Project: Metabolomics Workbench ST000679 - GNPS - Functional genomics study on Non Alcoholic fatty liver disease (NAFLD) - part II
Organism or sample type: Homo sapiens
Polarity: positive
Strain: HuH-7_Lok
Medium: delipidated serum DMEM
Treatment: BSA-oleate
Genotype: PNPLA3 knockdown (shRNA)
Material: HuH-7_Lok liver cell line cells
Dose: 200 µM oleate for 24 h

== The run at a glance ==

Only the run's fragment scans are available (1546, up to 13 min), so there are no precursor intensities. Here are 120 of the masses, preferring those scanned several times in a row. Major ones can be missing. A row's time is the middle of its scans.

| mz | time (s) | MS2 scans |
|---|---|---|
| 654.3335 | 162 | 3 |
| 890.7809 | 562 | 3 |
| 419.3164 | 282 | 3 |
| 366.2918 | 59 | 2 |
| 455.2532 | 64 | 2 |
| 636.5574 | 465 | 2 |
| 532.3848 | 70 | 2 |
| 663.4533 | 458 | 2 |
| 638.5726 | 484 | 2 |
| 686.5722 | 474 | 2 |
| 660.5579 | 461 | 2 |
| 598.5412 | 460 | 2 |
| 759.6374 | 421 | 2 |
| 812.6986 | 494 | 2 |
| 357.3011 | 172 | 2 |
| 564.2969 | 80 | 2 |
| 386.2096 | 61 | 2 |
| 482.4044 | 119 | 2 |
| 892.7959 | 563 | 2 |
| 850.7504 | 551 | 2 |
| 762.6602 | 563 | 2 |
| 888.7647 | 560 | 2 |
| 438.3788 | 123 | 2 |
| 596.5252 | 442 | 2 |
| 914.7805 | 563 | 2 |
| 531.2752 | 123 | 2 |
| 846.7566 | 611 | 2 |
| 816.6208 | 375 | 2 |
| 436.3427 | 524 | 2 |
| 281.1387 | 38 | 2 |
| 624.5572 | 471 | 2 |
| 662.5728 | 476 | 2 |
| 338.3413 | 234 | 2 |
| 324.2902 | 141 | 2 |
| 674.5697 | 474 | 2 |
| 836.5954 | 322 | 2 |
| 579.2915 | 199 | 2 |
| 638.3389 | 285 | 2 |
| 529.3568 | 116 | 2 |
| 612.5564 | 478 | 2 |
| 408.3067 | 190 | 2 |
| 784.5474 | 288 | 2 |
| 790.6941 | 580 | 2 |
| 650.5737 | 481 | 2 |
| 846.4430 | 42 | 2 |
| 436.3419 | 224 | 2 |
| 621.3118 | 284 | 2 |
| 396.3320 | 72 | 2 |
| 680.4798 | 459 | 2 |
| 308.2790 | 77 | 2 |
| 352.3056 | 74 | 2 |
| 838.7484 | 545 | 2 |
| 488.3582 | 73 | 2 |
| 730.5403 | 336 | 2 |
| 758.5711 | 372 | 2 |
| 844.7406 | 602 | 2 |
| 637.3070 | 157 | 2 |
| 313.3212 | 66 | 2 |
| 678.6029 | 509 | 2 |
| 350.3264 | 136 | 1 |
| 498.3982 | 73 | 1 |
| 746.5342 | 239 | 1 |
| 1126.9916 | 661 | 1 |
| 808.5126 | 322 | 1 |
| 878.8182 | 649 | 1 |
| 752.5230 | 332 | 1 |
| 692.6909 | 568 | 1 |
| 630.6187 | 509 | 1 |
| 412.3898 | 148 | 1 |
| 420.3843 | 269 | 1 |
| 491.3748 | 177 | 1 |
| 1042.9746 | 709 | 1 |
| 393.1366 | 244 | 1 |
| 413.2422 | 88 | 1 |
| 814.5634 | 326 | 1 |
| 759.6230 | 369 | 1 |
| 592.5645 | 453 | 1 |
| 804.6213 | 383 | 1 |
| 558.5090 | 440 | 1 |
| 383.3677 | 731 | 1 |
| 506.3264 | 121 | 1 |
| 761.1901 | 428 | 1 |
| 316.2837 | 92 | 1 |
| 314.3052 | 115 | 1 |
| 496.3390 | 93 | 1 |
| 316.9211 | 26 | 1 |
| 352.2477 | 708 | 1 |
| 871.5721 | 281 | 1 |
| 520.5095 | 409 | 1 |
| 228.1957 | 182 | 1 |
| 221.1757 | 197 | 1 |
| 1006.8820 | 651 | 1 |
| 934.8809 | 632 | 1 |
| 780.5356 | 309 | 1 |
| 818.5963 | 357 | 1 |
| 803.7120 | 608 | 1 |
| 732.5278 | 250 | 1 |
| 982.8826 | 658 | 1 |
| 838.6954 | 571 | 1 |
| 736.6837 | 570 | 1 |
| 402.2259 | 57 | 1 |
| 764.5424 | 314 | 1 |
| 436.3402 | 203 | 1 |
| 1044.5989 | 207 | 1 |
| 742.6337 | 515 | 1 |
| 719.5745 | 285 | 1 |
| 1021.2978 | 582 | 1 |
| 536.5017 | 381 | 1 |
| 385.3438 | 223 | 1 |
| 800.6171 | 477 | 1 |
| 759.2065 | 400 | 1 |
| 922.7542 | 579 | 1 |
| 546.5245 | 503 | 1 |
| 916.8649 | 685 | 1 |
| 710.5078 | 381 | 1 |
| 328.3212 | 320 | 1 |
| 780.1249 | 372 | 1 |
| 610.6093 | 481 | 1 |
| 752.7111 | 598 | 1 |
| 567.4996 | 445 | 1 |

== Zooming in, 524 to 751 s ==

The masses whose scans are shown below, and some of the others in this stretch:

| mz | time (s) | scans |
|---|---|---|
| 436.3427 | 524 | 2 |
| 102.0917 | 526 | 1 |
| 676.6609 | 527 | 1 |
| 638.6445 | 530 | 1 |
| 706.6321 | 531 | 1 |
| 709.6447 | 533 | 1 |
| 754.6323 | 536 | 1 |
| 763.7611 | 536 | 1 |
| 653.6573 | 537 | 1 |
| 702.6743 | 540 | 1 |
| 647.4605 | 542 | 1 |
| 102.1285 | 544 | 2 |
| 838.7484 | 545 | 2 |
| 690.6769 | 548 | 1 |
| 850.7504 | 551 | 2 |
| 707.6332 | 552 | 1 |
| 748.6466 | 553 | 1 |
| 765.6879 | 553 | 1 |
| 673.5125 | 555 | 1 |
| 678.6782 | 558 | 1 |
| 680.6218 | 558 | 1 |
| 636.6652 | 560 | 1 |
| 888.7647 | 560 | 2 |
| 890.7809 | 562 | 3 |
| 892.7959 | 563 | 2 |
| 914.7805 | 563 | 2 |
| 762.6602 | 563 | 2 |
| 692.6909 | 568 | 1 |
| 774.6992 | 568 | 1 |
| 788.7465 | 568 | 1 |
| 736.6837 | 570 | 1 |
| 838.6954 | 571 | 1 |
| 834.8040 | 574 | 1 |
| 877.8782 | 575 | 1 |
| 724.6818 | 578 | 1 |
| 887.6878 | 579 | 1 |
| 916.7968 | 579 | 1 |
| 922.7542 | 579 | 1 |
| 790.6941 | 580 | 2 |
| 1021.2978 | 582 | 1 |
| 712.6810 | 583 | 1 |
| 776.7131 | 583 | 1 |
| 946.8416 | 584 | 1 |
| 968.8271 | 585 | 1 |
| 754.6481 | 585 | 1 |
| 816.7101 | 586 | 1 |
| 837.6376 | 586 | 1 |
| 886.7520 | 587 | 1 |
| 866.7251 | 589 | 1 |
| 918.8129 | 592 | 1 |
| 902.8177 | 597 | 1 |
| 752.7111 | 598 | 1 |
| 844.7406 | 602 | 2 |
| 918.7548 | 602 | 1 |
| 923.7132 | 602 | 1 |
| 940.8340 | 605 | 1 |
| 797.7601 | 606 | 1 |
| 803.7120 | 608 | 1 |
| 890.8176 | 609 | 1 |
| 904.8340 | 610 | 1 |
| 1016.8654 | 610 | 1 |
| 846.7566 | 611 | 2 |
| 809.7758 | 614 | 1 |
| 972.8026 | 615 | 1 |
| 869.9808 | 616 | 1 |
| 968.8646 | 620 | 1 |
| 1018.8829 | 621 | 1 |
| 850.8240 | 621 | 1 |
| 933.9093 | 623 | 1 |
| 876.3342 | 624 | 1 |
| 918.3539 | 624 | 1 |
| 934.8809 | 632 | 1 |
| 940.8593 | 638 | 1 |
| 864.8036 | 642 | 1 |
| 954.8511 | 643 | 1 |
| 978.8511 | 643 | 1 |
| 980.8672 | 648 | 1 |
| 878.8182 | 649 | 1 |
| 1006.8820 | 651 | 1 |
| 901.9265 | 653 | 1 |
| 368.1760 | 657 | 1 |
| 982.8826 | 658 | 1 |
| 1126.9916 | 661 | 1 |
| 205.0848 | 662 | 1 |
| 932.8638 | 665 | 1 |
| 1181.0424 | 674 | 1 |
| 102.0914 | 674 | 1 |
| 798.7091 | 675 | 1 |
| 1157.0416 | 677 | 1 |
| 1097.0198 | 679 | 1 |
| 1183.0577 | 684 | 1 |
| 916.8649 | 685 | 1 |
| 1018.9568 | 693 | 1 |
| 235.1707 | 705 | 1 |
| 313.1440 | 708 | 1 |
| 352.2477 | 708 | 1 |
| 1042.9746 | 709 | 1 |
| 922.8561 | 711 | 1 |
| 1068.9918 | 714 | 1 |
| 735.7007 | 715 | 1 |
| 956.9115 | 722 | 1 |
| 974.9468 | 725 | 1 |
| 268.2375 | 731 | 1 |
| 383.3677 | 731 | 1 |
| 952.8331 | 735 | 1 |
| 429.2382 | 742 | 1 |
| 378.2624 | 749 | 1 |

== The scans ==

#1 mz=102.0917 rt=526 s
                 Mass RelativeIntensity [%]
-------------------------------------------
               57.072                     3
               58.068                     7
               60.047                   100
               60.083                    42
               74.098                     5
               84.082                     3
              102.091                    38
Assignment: Ion formula probably C5H12NO+.

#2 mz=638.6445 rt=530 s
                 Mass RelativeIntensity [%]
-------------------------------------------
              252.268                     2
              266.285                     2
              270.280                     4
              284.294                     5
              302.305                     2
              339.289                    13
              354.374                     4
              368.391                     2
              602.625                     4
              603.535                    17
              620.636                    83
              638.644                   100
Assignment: Likely the lipid Cer 41:0;O2 (C41H83NO3, [M+H]+).
Peak formulas, by exact mass:
270.280 C17H36NO+
284.294 C18H38NO+
339.289 C21H39O3+
354.374 C23H48NO+
602.625 C41H80NO+ loss of 2 H2O
620.636 C41H82NO2+ loss of H2O
638.644 C41H84NO3+ precursor

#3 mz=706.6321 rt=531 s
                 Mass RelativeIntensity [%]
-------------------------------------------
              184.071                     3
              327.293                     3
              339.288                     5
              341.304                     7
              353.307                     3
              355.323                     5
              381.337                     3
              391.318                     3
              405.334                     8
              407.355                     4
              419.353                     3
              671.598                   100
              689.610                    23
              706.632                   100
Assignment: Ion formula probably C42H85NNaO5+. Another ion of the same compound would help confirm this.
Peak formulas, by exact mass:
341.304 C21H41O3+
405.334 C24H46NaO3+
706.632 C42H85NNaO5+ precursor

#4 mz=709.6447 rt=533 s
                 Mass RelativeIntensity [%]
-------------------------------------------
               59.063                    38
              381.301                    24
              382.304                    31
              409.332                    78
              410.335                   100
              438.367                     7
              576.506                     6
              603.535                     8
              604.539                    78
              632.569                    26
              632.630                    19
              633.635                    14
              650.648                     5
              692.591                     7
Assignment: Ion formula C43H85N2O5+; adduct and structure open. Another ion of the same compound would help confirm this.
Peak formulas, by exact mass:
381.301 C23H41O4+
409.332 C25H45O4+
604.539 C39H72O4+•
632.569 C41H76O4+•
632.630 C42H82NO2+ loss of CH3NO3
650.648 C42H84NO3+ loss of CHNO2

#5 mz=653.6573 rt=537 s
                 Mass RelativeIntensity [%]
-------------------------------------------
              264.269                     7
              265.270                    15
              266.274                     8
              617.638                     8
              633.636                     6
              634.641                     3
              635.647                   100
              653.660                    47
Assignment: Neutral losses: H2O to 635.647. Ranked ion formulas (unconfirmed): C41H85N2O3+, score 0.68; C46H85O+, score 0.32. If right, neutral C41H84N2O3, [M+H]+. Under C41H85N2O3+: fragments: 635.647 C41H83N2O2+, 264.269 C18H34N+.

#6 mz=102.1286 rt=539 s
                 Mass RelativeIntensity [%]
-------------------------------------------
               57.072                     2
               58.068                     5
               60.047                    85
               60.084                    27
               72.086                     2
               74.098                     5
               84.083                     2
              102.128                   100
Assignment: Ion formula probably C6H16N+.

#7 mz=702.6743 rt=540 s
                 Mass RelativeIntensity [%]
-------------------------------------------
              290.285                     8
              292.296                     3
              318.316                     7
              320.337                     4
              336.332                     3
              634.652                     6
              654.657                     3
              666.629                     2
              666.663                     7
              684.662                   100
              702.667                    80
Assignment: Best formula C46H87NO3 as [M+H]+; not identified further.
Peak formulas, by exact mass:
290.285 C20H36N+
318.316 C22H40N+
634.652 C42H84NO2+ loss of C4H4O
684.662 C46H86NO2+ loss of H2O
702.667 C46H88NO3+ precursor

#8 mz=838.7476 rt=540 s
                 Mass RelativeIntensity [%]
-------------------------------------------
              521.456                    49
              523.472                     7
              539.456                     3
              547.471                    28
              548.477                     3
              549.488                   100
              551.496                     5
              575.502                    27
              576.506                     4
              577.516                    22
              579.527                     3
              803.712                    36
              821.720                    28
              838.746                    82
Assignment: Likely formula C51H96O7 ([M+NH4]+, ion C51H100NO7+).
Peak formulas, by exact mass:
521.456 C33H61O4+
523.472 C33H63O4+
549.488 C35H65O4+
577.516 C37H69O4+
803.712 C51H95O6+ loss of H2O + NH3
821.720 C51H97O7+ loss of NH3
838.746 C51H100NO7+ precursor

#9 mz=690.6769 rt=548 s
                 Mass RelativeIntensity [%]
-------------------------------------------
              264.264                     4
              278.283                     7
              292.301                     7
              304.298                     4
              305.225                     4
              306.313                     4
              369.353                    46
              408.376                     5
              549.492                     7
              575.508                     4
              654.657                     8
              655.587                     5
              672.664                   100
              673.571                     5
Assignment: Tentatively the lipid Cer 45:2;O2 (C45H87NO3, [M+H]+).
Peak formulas, by exact mass:
278.283 C19H36N+
292.301 C20H38N+
369.353 C27H45+
654.657 C45H84NO+ loss of 2 H2O
672.664 C45H86NO2+ loss of H2O

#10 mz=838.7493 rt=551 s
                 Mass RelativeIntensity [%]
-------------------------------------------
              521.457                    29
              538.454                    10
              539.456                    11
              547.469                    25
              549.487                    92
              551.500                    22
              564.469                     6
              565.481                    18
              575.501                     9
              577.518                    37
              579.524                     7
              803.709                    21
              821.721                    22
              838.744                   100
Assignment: Likely formula C51H96O7 ([M+NH4]+, ion C51H100NO7+).
Peak formulas, by exact mass:
521.457 C33H61O4+
549.487 C35H65O4+
551.500 C35H67O4+
565.481 C35H65O5+
577.518 C37H69O4+
803.709 C51H95O6+ loss of H2O + NH3
821.721 C51H97O7+ loss of NH3
838.744 C51H100NO7+ precursor

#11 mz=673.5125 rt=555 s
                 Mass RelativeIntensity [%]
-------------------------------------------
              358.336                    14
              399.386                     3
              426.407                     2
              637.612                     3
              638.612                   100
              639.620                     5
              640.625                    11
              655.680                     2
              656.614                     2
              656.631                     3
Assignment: Likely inorganic or metal-containing ion.

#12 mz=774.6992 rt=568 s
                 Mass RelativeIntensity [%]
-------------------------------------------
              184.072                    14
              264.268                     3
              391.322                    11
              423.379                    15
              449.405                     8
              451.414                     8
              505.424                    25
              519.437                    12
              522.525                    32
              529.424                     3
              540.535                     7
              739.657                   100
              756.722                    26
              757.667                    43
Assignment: Ion formula C49H92NO5+; adduct and structure open.
Peak formulas, by exact mass:
391.322 C25H43O3+
451.414 C29H55O3+
505.424 C32H57O4+
519.437 C33H59O4+
522.525 C34H68NO2+
540.535 C34H70NO3+
739.657 C49H87O4+ loss of H2O + NH3
757.667 C49H89O5+ loss of NH3

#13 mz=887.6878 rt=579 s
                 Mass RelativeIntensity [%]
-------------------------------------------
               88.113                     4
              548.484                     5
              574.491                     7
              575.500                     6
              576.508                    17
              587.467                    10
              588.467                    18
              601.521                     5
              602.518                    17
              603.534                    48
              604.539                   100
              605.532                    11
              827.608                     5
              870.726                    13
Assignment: Likely formula C59H92O4 ([M+Na]+, ion C59H92NaO4+). Another ion of the same compound would help confirm this.
Peak formulas, by exact mass:
601.521 C39H69O4+
605.532 C42H69O2+

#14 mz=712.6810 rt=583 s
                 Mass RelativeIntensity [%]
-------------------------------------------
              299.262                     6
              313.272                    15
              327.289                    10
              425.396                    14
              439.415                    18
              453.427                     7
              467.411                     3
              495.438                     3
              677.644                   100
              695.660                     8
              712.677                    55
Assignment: Ion formula probably C44H90NO5+.
Peak formulas, by exact mass:
313.272 C19H37O3+
327.289 C20H39O3+
425.396 C27H53O3+
439.415 C28H55O3+
677.644 C44H85O4+ loss of H2O + NH3
712.677 C44H90NO5+ precursor

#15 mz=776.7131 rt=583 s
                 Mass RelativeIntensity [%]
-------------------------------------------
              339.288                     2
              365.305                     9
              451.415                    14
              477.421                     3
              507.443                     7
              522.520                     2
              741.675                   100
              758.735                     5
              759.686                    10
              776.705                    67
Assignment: Neutral losses: NH3 to 759.686, H2O + NH3 to 741.675.

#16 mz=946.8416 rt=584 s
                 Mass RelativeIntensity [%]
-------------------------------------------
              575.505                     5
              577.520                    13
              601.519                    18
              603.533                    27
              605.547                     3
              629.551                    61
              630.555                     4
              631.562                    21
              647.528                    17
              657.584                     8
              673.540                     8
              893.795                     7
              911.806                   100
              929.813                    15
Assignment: Ion formula probably C59H112NO7+.
Peak formulas, by exact mass:
575.505 C37H67O4+
577.520 C37H69O4+
601.519 C39H69O4+
603.533 C39H71O4+
629.551 C41H73O4+
631.562 C41H75O4+
657.584 C43H77O4+
893.795 C59H105O5+ loss of 2 H2O + NH3
911.806 C59H107O6+ loss of H2O + NH3
929.813 C59H109O7+ loss of NH3

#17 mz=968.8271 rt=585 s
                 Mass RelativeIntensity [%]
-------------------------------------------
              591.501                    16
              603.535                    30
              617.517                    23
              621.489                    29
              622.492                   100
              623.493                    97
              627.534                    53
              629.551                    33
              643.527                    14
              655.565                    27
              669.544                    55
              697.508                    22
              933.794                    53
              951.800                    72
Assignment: Ion formula probably C59H111NNaO7+. Another ion of the same compound would help confirm this.
Peak formulas, by exact mass:
591.501 C37H67O5+
617.517 C39H69O5+
669.544 C41H74NaO5+
951.800 C59H108NaO7+ loss of NH3

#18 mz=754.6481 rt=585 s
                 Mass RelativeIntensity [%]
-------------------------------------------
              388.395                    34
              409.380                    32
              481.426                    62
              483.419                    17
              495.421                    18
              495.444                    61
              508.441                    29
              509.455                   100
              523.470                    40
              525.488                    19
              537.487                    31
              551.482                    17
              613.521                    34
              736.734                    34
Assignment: Unknown.

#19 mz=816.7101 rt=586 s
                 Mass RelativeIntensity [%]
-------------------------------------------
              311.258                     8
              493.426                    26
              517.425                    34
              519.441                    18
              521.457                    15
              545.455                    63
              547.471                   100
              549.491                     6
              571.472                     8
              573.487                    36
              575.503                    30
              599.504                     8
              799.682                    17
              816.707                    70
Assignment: [M+NH4]+ of TG 48:4, C51H90O6 (rule-based lipid annotation). Only the total of carbons and double bonds is known.
Peak formulas, by exact mass:
311.258 C19H35O3+
493.426 C31H57O4+
517.425 C33H57O4+
519.441 C33H59O4+
521.457 C33H61O4+
545.455 C35H61O4+
547.471 C35H63O4+
549.491 C35H65O4+
571.472 C37H63O4+
573.487 C37H65O4+
575.503 C37H67O4+
599.504 C39H67O4+
799.682 C51H91O6+ loss of NH3
816.707 C51H94NO6+ precursor

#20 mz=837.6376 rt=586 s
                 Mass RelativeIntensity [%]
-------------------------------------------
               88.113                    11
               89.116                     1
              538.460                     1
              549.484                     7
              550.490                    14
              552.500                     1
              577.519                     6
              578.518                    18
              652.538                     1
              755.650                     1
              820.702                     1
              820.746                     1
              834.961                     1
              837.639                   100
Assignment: Appears at about the same time as scan 19, and the two masses fit one molecule, C51H90O6, as [M+NH4]+ there and [M+K]+ here. So this ion is probably C51H90KO6+.
Peak formulas, by exact mass:
549.484 C35H65O4+
550.490 C37H67K+•
577.519 C37H69O4+
578.518 C39H71K+•
837.639 C51H90KO6+ precursor

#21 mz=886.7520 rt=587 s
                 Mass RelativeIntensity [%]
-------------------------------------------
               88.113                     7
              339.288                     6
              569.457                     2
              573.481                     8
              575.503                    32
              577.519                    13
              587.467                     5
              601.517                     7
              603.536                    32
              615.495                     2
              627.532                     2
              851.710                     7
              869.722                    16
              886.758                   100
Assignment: Neutral losses: NH3 to 869.722, H2O + NH3 to 851.710. By mass alone: 88.113 C5H14N+.

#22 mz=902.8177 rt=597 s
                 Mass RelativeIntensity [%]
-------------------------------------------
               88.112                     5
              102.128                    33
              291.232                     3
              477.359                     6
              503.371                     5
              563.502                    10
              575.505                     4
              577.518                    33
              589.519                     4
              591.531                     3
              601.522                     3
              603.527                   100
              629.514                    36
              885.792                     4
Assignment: Ion formula C57H108NO6+; adduct and structure open.

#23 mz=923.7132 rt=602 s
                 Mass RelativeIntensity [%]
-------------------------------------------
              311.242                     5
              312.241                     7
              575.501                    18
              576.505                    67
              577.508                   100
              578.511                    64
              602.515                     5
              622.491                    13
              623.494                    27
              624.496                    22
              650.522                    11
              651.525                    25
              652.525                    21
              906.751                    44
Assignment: Ion formula C59H96NaO6+; adduct and structure open. Another ion of the same compound would help confirm this.

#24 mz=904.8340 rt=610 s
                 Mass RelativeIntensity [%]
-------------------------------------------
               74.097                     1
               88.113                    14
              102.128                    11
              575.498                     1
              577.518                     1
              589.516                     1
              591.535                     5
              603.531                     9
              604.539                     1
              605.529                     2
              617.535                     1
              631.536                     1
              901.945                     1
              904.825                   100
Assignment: By mass alone: 102.128 C6H16N+, 88.113 C5H14N+.

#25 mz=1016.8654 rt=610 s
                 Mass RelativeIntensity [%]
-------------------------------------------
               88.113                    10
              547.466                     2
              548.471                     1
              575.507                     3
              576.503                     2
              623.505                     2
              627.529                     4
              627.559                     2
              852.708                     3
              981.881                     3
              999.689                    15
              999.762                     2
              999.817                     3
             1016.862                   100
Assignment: Ion formula probably C66H114NO6+.

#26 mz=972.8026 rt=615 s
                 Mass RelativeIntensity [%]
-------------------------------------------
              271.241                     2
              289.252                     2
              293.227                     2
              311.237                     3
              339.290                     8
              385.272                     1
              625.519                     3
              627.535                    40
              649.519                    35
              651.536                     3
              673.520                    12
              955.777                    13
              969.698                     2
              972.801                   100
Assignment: Level 3: TG 60:10 | C63H102O6 | [M+NH4]+.
Peak formulas, by exact mass:
271.241 C20H31+
311.237 C22H31O+
339.290 C21H39O3+
625.519 C41H69O4+
627.535 C41H71O4+
649.519 C43H69O4+
651.536 C43H71O4+
673.520 C45H69O4+
955.777 C63H103O6+ loss of NH3
972.801 C63H106NO6+ precursor

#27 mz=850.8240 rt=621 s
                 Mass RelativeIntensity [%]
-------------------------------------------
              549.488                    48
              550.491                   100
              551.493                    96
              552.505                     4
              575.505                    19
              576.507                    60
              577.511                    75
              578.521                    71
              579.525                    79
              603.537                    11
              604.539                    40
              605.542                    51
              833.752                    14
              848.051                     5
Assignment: Ion formula probably C54H108NO5+. This spectrum alone may not be enough to confirm it.

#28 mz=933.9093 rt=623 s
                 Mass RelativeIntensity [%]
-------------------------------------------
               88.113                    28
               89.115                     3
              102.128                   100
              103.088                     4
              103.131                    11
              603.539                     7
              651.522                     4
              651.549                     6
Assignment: By mass alone: 102.128 C6H16N+, 88.113 C5H14N+.

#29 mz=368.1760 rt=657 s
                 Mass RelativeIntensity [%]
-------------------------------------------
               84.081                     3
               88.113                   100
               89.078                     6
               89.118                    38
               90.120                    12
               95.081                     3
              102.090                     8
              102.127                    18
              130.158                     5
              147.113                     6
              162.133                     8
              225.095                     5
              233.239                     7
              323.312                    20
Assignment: By mass alone: 130.158 C8H20N+, 102.127 C6H16N+, 88.113 C5H14N+.

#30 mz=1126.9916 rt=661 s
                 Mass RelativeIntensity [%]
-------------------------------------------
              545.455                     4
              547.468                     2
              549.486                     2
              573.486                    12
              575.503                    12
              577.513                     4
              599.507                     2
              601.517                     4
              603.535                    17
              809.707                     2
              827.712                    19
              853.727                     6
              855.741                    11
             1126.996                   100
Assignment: Ion formula probably C71H132NO8+.

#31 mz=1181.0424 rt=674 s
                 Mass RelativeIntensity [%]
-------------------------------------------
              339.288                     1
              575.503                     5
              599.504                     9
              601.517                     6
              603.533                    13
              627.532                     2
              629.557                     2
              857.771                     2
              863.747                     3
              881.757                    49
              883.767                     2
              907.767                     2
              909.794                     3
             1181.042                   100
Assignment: Ion formula probably C75H138NO8+.
Peak formulas, by exact mass:
863.747 C57H99O5+
881.757 C57H101O6+
909.794 C59H105O6+
1181.042 C75H138NO8+ precursor

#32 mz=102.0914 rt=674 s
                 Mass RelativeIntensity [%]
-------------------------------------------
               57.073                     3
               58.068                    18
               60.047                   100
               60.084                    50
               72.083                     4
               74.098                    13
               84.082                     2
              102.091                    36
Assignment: Ion formula probably C5H12NO+.

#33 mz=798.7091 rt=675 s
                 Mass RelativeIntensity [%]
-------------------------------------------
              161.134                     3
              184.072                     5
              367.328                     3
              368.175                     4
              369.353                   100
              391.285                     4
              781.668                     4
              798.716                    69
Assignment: Likely the lipid CE 28:6 (C55H88O2, [M+NH4]+).
Peak formulas, by exact mass:
369.353 C27H45+
798.716 C55H92NO2+ precursor

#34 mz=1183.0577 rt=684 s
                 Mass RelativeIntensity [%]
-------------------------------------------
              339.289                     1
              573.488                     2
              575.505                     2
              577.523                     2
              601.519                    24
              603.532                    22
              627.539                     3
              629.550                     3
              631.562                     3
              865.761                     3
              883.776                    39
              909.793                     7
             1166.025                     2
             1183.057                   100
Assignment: Likely formula C75H136O8 ([M+NH4]+, ion C75H140NO8+).

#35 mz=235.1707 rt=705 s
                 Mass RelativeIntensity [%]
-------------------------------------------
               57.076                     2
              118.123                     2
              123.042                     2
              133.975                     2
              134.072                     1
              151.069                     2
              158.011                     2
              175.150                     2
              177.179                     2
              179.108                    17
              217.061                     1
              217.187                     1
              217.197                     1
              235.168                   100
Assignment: Neutral losses: C4H8 to 179.108, C2H4O2 to 175.150.

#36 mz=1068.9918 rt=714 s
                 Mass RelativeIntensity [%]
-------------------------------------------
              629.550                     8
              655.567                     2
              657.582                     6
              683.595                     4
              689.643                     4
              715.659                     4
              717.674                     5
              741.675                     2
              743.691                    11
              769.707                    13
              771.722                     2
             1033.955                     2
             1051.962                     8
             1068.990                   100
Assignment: Likely formula C69H126O6 ([M+NH4]+, ion C69H130NO6+).
Peak formulas, by exact mass:
629.550 C41H73O4+
655.567 C43H75O4+
657.582 C43H77O4+
683.595 C45H79O4+
689.643 C45H85O4+
715.659 C47H87O4+
717.674 C47H89O4+
741.675 C49H89O4+
743.691 C49H91O4+
769.707 C51H93O4+
771.722 C51H95O4+
1033.955 C69H125O5+ loss of H2O + NH3
1051.962 C69H127O6+ loss of NH3
1068.990 C69H130NO6+ precursor

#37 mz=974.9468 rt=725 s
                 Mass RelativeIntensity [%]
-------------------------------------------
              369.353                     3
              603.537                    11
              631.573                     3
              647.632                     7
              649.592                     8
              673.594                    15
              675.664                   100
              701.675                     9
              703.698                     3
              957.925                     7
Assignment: Ion formula probably C63H124NO5+.
Peak formulas, by exact mass:
647.632 C43H83O3+
675.664 C45H87O3+
957.925 C63H121O5+ loss of NH3

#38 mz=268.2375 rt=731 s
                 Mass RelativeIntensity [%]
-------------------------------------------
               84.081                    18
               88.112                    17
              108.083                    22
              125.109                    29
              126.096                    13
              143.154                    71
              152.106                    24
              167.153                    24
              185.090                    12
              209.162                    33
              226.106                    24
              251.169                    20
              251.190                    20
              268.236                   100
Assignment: By mass alone: 167.153 C10H19N2+, 143.154 C8H19N2+, 88.112 C5H14N+, 84.081 C5H10N+. Commonly read as 84.081 (lysine or pipecolate immonium), though other structures fit.

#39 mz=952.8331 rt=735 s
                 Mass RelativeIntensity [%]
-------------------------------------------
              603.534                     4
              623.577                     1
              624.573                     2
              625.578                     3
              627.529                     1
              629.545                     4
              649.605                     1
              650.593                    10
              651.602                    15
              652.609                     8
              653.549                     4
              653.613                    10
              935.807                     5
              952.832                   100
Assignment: Ion formula C61H110NO6+; adduct and structure open.

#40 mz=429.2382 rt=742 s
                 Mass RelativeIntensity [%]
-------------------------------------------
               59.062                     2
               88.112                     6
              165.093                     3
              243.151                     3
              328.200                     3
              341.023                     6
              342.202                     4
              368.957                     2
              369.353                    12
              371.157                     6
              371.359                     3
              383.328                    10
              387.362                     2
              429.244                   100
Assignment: By mass alone: 88.112 C5H14N+.

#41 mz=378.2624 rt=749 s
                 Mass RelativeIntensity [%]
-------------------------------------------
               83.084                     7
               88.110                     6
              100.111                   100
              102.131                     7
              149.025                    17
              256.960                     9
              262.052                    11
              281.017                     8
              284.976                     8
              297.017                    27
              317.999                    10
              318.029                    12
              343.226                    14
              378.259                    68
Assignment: Neutral losses: H2O + NH3 to 343.226. By mass alone: 83.084 C6H11+.

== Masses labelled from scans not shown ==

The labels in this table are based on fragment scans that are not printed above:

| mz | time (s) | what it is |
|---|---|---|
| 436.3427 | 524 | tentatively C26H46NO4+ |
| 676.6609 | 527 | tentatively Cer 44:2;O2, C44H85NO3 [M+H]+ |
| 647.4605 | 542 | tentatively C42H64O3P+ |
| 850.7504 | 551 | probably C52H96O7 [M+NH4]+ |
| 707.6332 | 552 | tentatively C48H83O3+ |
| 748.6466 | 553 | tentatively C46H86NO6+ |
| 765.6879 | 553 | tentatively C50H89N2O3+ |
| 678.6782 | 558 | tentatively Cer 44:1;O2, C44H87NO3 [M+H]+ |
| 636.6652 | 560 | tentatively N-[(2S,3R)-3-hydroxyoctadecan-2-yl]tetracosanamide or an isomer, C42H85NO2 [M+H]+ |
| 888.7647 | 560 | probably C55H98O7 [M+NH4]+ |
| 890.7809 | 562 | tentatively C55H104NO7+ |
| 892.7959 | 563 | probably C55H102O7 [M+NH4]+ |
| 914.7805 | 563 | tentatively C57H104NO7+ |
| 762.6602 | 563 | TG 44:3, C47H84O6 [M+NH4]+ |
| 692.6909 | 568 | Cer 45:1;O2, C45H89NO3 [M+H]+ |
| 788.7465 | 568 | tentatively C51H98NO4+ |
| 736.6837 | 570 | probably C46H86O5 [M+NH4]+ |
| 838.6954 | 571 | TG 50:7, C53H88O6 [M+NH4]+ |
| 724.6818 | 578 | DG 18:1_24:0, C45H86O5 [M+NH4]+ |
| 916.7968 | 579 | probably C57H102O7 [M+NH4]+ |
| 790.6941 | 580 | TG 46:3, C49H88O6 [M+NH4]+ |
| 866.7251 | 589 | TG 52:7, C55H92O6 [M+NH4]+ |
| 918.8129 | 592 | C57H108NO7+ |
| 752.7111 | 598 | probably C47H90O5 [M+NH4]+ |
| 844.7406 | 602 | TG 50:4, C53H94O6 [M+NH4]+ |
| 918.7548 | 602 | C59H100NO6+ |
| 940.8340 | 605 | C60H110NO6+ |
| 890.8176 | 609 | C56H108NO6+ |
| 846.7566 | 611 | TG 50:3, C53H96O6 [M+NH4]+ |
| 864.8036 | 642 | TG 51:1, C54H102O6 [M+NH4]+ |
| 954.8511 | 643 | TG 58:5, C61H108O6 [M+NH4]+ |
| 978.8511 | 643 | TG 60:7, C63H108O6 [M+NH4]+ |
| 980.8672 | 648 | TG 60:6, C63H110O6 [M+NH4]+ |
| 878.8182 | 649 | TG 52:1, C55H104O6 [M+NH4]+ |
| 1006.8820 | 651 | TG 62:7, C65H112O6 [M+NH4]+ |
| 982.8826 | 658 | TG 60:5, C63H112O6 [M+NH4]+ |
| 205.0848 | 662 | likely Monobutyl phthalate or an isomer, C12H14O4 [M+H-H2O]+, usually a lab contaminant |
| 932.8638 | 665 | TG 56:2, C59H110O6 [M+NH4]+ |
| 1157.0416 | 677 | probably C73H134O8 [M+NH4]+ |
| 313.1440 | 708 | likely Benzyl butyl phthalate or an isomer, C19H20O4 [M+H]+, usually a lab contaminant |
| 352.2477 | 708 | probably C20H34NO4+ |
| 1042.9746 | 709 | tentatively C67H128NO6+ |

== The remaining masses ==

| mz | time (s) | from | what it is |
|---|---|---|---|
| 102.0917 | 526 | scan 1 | tentatively C5H12NO+ |
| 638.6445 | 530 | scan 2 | likely Cer 41:0;O2, C41H83NO3 [M+H]+ |
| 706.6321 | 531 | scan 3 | tentatively C42H85NNaO5+ |
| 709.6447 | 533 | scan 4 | probably C43H85N2O5+ |
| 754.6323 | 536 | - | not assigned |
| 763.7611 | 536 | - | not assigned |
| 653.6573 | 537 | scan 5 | not assigned |
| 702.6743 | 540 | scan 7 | probably C46H87NO3 [M+H]+ |
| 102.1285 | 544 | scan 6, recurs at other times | tentatively C6H16N+ (perhaps background, or a peak's tail) |
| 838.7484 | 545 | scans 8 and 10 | probably C51H96O7 [M+NH4]+ |
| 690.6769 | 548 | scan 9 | tentatively Cer 45:2;O2, C45H87NO3 [M+H]+ |
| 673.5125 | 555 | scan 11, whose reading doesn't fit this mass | not assigned |
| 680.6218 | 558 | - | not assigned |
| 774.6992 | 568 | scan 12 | C49H92NO5+ |
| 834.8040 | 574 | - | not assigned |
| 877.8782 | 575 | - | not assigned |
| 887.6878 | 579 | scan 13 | probably C59H92O4 [M+Na]+ |
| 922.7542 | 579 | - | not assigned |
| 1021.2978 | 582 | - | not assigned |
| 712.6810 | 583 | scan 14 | tentatively C44H90NO5+ |
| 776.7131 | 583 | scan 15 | not assigned |
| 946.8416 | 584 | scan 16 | tentatively C59H112NO7+ |
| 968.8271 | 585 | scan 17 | tentatively C59H111NNaO7+ |
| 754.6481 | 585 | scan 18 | not assigned |
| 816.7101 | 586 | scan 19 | TG 48:4, C51H90O6 [M+NH4]+ |
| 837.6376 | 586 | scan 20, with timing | probably [M+K]+ of the molecule that gives 816.7101 (TG 48:4) |
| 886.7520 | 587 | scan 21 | not assigned |
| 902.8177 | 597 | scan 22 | probably C57H108NO6+ |
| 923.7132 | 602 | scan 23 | probably C59H96NaO6+ |
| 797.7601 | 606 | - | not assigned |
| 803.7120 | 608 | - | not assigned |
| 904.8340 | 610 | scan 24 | not assigned |
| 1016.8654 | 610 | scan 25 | tentatively C66H114NO6+ |
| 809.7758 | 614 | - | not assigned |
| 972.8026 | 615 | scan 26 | TG 60:10, C63H102O6 [M+NH4]+ |
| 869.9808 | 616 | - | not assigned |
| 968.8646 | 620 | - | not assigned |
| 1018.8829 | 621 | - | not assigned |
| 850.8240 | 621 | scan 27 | tentatively C54H108NO5+ |
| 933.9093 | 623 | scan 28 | not assigned |
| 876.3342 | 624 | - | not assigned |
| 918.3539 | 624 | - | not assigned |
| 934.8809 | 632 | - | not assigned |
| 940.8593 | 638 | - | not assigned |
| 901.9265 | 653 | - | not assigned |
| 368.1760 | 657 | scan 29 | not assigned |
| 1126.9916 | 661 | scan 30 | tentatively C71H132NO8+ |
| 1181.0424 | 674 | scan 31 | tentatively C75H138NO8+ |
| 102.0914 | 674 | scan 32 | tentatively C5H12NO+ |
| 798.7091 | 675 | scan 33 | likely CE 28:6, C55H88O2 [M+NH4]+ |
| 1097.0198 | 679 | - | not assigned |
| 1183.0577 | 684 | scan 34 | probably C75H136O8 [M+NH4]+ |
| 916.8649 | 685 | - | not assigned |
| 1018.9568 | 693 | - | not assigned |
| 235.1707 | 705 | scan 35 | not assigned |
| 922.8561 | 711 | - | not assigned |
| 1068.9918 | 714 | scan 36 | probably C69H126O6 [M+NH4]+ |
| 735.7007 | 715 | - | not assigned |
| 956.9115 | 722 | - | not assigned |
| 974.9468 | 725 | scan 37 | tentatively C63H124NO5+ |
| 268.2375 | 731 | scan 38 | not assigned |
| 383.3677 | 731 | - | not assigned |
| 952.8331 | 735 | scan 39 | probably C61H110NO6+ |
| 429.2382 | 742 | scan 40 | not assigned |
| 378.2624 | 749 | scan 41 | not assigned |

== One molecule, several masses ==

- At 586 s, 2 masses probably come from one molecule, TG 48:4 (C51H90O6): 816.7101 [M+NH4]+ and 837.6376 [M+K]+.